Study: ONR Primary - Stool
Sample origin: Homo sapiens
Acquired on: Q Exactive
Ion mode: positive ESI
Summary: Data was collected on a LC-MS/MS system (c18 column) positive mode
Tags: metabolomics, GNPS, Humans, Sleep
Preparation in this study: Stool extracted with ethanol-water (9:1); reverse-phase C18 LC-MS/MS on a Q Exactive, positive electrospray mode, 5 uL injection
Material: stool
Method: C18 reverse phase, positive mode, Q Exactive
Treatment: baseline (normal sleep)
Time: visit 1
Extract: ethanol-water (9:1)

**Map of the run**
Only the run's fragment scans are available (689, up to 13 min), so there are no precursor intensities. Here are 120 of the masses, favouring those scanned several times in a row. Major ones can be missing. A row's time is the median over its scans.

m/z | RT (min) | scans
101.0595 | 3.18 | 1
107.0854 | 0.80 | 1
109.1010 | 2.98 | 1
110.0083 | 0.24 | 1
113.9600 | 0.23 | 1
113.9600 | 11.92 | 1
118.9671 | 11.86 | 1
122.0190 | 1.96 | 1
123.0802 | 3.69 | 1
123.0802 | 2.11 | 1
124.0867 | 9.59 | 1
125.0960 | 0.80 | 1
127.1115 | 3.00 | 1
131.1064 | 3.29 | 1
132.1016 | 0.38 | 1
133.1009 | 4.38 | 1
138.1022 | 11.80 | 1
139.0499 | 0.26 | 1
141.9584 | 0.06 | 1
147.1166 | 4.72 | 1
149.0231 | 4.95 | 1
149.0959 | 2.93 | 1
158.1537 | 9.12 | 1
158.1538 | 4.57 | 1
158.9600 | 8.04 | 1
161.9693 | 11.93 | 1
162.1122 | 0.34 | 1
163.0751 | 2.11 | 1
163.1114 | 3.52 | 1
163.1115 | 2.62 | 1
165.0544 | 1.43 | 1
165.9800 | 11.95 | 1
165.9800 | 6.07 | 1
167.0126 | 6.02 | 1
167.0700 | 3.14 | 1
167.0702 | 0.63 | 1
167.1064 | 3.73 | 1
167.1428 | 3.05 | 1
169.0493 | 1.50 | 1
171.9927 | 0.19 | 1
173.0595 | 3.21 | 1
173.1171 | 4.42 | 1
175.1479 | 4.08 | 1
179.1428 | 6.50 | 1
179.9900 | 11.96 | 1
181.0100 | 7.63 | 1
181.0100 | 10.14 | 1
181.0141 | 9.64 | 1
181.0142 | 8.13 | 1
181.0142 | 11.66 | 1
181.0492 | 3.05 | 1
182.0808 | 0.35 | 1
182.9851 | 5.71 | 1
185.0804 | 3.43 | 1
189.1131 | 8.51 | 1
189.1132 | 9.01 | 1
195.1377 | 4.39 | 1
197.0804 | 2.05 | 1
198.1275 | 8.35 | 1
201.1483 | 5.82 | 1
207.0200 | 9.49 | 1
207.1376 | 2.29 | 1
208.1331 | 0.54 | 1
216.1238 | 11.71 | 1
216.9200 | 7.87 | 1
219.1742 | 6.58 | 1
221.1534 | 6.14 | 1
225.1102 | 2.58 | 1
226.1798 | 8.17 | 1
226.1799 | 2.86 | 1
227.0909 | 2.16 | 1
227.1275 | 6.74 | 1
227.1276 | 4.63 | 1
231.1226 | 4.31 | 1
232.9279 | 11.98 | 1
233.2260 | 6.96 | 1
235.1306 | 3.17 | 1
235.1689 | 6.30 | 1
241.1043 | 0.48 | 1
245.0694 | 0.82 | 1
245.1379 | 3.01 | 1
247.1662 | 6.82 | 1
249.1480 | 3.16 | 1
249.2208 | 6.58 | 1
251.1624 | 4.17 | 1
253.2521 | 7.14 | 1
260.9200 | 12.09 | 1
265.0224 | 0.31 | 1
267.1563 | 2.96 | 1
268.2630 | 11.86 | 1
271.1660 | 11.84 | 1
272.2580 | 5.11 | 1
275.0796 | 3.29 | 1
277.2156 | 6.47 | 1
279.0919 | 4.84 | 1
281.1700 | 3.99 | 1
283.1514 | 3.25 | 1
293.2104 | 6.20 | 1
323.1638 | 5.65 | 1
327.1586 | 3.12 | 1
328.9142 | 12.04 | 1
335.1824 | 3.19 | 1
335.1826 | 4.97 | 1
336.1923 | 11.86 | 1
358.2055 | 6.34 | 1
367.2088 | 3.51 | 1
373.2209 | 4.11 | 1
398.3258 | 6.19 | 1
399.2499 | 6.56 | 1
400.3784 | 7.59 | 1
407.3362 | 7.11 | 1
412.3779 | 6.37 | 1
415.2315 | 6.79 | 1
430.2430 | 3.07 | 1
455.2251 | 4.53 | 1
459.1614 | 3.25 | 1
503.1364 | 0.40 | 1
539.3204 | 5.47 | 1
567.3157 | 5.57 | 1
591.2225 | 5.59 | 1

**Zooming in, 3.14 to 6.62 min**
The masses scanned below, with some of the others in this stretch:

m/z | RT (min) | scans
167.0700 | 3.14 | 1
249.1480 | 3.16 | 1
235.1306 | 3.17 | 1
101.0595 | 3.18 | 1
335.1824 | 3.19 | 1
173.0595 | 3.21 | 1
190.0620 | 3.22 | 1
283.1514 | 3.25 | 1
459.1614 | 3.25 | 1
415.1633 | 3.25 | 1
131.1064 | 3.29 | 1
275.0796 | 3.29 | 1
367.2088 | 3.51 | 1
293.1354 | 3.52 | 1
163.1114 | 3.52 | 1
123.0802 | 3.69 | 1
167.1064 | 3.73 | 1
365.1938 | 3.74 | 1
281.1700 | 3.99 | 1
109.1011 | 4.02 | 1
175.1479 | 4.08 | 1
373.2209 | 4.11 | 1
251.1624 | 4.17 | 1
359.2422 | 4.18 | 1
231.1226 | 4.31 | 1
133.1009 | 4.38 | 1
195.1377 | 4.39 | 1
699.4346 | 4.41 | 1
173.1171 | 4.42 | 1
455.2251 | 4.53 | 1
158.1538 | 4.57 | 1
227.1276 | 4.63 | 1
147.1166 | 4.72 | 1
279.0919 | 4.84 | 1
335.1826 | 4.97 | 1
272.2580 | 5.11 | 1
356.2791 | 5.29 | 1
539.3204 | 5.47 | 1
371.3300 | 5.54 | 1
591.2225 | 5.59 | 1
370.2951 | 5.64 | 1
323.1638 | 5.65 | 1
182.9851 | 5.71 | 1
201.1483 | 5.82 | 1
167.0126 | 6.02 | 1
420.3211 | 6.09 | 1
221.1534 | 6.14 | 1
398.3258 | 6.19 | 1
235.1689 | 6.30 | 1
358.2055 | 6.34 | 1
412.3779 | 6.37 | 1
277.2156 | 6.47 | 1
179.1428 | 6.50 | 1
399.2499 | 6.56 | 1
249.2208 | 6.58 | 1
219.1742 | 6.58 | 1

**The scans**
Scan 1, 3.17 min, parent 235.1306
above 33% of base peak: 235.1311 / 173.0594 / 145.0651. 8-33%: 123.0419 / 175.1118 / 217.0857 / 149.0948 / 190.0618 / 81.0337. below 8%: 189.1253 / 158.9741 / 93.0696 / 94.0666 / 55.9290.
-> Losses from the precursor: CH2O2 to 189.1253. Small ions: 93.0696 C7H9+, 81.0337 C5H5O+.

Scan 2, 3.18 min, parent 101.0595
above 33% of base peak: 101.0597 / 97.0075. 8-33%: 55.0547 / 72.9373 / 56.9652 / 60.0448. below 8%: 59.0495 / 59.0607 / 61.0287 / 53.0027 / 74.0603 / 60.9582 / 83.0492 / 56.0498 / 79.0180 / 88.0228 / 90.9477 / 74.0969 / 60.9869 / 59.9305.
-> Ion formula C5H9O2+; adduct and structure open. A better scan would help confirm this.

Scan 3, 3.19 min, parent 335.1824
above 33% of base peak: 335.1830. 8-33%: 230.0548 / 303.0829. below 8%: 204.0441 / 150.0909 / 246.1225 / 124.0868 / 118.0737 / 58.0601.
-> Tentative composition C17H28NaO5+. A better scan would help confirm this.

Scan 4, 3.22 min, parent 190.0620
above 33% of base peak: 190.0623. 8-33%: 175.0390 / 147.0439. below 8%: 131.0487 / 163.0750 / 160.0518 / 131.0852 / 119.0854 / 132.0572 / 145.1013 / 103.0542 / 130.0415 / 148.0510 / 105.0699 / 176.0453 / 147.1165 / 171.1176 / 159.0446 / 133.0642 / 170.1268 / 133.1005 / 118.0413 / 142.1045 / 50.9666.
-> Probably not a sample metabolite as such: calcium adduct ion, CaC5H14N2O3+.

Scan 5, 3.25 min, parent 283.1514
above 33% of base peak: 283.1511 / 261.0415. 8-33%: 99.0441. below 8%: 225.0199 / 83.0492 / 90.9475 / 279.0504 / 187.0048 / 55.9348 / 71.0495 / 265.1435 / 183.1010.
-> Tentative composition C13H24NaO5+. This spectrum alone may not be enough to confirm it.

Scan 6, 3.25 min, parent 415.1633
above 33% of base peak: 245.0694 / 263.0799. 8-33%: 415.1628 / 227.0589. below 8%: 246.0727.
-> Tentative formulas, best first: C17H27N4O6S+ 0.09.

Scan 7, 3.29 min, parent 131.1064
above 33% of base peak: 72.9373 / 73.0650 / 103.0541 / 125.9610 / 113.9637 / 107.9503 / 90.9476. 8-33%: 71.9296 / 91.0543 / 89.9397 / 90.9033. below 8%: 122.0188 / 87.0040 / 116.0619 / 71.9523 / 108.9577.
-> C7H15O2+; most likely C7H14O2 as [M+H]+. No structure assigned. Some main peaks are unassigned, so the spectrum may be mixed.

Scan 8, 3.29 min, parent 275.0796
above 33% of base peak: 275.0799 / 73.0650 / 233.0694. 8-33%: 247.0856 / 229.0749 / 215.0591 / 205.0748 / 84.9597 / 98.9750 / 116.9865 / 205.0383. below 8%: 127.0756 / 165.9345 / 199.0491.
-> Probably not a sample metabolite as such: calcium adduct ion, CaC10H19O6+.

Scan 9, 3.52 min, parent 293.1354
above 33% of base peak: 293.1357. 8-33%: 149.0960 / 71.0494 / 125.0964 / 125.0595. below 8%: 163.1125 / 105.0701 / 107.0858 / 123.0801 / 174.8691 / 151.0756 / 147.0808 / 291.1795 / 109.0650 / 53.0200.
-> Ion formula C14H22NaO5+; adduct and structure open. This ion alone may not settle the call.
Peaks:
m/z 293.1357 precursor
m/z 163.1125 C11H15O+ (C3H7NaO4 lost)
m/z 151.0756 C9H11O2+ (C5H11NaO3 lost)
m/z 149.0960 C10H13O+ (C4H9NaO4 lost)
m/z 147.0808 C10H11O+
m/z 125.0964 C8H13O+ (C6H9NaO4 lost)
m/z 125.0595 C7H9O2+ (C7H13NaO3 lost)
m/z 123.0801 C8H11O+ (C6H11NaO4 lost)
m/z 109.0650 C7H9O+ (C7H13NaO4 lost)
m/z 107.0858 C8H11+ (C6H11NaO5 lost)
m/z 105.0701 C8H9+ (C6H13NaO5 lost)
m/z 71.0494 C4H7O+

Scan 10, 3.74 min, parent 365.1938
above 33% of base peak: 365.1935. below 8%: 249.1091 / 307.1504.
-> Tentative composition C20H29O6+. A better scan would help confirm this.

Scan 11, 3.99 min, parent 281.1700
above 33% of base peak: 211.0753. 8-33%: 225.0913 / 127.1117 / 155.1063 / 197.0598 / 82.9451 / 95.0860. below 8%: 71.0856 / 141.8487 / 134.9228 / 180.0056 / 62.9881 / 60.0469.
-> Small ions: 155.1063 C9H15O2+, 127.1117 C8H15O+, 95.0860 C7H11+, 71.0856 C5H11+.

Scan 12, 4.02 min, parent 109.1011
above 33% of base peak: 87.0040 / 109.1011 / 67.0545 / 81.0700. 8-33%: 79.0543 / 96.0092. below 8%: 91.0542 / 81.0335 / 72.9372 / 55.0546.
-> Ion formula C8H13+; adduct and structure open.
Peaks:
m/z 109.1011 precursor
m/z 81.0700 C6H9+ (C2H4 lost)
m/z 79.0543 C6H7+ (C2H6 lost)
m/z 67.0545 C5H7+ (C3H6 lost)
m/z 55.0546 C4H7+ (C4H6 lost)

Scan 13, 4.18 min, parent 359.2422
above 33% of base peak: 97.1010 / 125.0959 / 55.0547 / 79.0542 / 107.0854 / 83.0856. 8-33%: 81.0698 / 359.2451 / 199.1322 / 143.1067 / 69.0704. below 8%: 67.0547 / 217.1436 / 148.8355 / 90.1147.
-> C19H35O6+ fits the precursor's mass; [M+H]+ of C19H34O6. Structure not assigned.
Peaks:
m/z 359.2451 precursor
m/z 217.1436 C11H21O4+ (C8H14O2 lost)
m/z 199.1322 C11H19O3+ (C8H16O3 lost)
m/z 143.1067 C8H15O2+
m/z 125.0959 C8H13O+
m/z 107.0854 C8H11+
m/z 97.1010 C7H13+
m/z 83.0856 C6H11+
m/z 81.0698 C6H9+
m/z 79.0542 C6H7+
m/z 69.0704 C5H9+
m/z 67.0547 C5H7+
m/z 55.0547 C4H7+

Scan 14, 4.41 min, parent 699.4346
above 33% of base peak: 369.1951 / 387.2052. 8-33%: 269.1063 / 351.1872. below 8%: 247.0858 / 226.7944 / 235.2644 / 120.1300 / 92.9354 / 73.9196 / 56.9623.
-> Tentative formulas, best first: C34H69O10P2+ 0.37; C39H65NaO7P+ 0.18.

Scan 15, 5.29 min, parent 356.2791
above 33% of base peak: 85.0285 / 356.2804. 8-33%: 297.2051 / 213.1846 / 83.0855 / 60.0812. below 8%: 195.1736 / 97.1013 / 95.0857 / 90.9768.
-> acylcarnitine; CAR 13:1; C20H37NO4; [M+H]+. Double-bond position and branching are not determined.
Peaks:
m/z 356.2804 precursor
m/z 297.2051 C17H29O4+ (C3H9N lost)
m/z 213.1846 C13H25O2+ (C7H13NO2 lost)
m/z 195.1736 C13H23O+ (C7H15NO3 lost)
m/z 97.1013 C7H13+
m/z 95.0857 C7H11+
m/z 85.0285 C4H5O2+
m/z 83.0855 C6H11+
m/z 60.0812 C3H10N+

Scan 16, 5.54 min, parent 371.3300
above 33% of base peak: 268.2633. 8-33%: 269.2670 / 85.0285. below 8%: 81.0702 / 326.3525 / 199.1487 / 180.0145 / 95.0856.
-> Small ions: 95.0856 C7H11+, 85.0285 C4H5O2+, 81.0702 C6H9+.

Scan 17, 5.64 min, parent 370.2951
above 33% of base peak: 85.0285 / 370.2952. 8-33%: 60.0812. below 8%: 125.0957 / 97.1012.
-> CAR 14:1, C21H39NO4, [M+H]+; acylcarnitine by its class-specific fragments. Double-bond position and branching are not determined.
Peaks:
m/z 370.2952 precursor
m/z 125.0957 C8H13O+
m/z 97.1012 C7H13+
m/z 85.0285 C4H5O2+
m/z 60.0812 C3H10N+

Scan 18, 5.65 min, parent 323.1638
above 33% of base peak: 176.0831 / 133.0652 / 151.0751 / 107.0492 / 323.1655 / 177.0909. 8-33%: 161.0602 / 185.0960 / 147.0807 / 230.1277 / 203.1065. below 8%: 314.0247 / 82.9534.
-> Precursor ion composition C21H23O3+; no structure assigned.
Peaks:
m/z 323.1655 precursor
m/z 203.1065 C13H15O2+ (C8H8O lost)
m/z 185.0960 C13H13O+ (C8H10O2 lost)
m/z 177.0909 C11H13O2+ (C10H10O lost)
m/z 176.0831 C11H12O2+•
m/z 161.0602 C10H9O2+ (C11H14O lost)
m/z 151.0751 C9H11O2+ (C12H12O lost)
m/z 147.0807 C10H11O+ (C11H12O2 lost)
m/z 133.0652 C9H9O+ (C12H14O2 lost)
m/z 107.0492 C7H7O+

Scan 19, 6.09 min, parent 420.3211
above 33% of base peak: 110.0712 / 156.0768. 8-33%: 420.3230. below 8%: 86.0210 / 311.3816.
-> Tentatively the lipid FA 18:1 amide of histidine (C24H41N3O3, [M+H]+).
Peaks:
m/z 420.3230 precursor
m/z 156.0768 C6H10N3O2+
m/z 110.0712 C5H8N3+

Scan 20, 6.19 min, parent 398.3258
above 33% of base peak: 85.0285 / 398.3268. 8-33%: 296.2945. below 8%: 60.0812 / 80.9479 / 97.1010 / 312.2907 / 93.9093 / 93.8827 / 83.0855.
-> Ion formula C23H44NO4+; adduct and structure open. Class: Fatty Acyls.
Peaks:
m/z 398.3268 precursor
m/z 296.2945 C19H38NO+ (C4H6O3 lost)
m/z 97.1010 C7H13+
m/z 85.0285 C4H5O2+
m/z 83.0855 C6H11+
m/z 60.0812 C3H10N+

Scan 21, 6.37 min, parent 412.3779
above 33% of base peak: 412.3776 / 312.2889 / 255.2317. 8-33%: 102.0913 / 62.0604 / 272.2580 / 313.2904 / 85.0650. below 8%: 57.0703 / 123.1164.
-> C25H50NO3+; most likely C25H49NO3 as [M+H]+. No structure assigned. Class: Fatty Acyls.
Ranked candidates for C25H49NO3 [M+H]+:
CCCCCCCCCCCCCC(=O)OCCN1C(C)(C)CC(O)CC1(C)C (in silico), p=18%
none of these, p=82%
Peaks:
m/z 412.3776 precursor
m/z 312.2889 C19H38NO2+ (C6H12O lost)
m/z 272.2580 C16H34NO2+ (C9H16O lost)
m/z 255.2317 C16H31O2+ (C9H19NO lost)
m/z 123.1164 C9H15+
m/z 102.0913 C5H12NO+
m/z 85.0650 C5H9O+
m/z 62.0604 C2H8NO+
m/z 57.0703 C4H9+

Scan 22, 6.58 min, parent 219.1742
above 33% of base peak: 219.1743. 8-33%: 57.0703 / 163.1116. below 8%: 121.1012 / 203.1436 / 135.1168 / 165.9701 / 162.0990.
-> C15H23O+; most likely C15H22O as [M+H]+. No structure assigned.
Ranked candidates:
3,5-Di-tert-butylbenzaldehyde, CC(C)(C)c1cc(C=O)cc(C(C)(C)C)c1 as [M+H]+, p=35%
3,5-Di-tert-butyl-4-hydroxybenzyl alcohol, CC(C)(C)c1cc(CO)cc(C(C)(C)C)c1O as [M+H-H2O]+, p=8%
none of these, p=57%
Peaks:
m/z 219.1743 precursor
m/z 203.1436 C14H19O+ (CH4 lost)
m/z 163.1116 C11H15O+ (C4H8 lost)
m/z 135.1168 C10H15+ (C5H8O lost)
m/z 121.1012 C9H13+ (C6H10O lost)
m/z 57.0703 C4H9+ (C11H14O lost)

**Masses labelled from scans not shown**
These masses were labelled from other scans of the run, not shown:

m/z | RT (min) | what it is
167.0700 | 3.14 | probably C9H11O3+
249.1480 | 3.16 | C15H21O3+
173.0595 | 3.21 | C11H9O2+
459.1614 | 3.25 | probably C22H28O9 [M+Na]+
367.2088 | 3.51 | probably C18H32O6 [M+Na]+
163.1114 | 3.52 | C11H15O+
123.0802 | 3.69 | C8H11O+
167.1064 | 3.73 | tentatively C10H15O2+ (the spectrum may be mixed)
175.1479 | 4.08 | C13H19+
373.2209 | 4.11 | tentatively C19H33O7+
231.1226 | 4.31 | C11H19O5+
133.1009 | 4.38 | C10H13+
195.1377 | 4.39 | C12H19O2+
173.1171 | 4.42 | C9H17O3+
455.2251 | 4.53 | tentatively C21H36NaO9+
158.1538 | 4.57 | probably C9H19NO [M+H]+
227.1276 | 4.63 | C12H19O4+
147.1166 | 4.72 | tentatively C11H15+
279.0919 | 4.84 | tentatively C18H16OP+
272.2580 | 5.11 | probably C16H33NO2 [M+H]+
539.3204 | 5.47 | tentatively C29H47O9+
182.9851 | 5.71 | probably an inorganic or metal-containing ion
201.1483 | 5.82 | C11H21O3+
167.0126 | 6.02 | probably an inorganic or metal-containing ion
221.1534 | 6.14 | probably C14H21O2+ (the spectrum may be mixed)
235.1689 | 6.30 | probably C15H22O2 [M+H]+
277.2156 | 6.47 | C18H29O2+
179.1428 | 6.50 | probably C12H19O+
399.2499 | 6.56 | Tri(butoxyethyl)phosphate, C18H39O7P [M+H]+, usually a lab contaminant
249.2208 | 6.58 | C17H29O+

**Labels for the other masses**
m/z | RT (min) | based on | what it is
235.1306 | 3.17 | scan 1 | not assigned
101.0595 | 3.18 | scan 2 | probably C5H9O2+
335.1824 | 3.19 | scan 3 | tentatively C17H28NaO5+
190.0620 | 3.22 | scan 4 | probably a calcium adduct ion
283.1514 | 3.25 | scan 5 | tentatively C13H24NaO5+
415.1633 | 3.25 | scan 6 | not assigned
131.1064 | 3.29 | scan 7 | probably C7H14O2 [M+H]+ (the spectrum may be mixed)
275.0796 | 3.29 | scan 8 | probably a calcium adduct ion
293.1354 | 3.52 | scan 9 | probably C14H22NaO5+
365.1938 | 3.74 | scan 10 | tentatively C20H29O6+
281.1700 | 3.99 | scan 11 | not assigned
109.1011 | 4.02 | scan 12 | C8H13+
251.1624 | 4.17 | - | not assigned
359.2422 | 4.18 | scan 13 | probably C19H34O6 [M+H]+
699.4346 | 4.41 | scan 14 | not assigned
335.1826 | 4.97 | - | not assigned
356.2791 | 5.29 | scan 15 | CAR 13:1, C20H37NO4 [M+H]+
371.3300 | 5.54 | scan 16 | not assigned
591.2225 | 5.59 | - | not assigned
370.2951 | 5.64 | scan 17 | CAR 14:1, C21H39NO4 [M+H]+
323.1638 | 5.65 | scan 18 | C21H23O3+
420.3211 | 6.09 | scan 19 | tentatively FA 18:1 amide of histidine, C24H41N3O3 [M+H]+
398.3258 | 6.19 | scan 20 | C23H44NO4+
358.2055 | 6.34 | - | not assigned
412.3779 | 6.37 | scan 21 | probably C25H49NO3 [M+H]+
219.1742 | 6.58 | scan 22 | probably C15H22O [M+H]+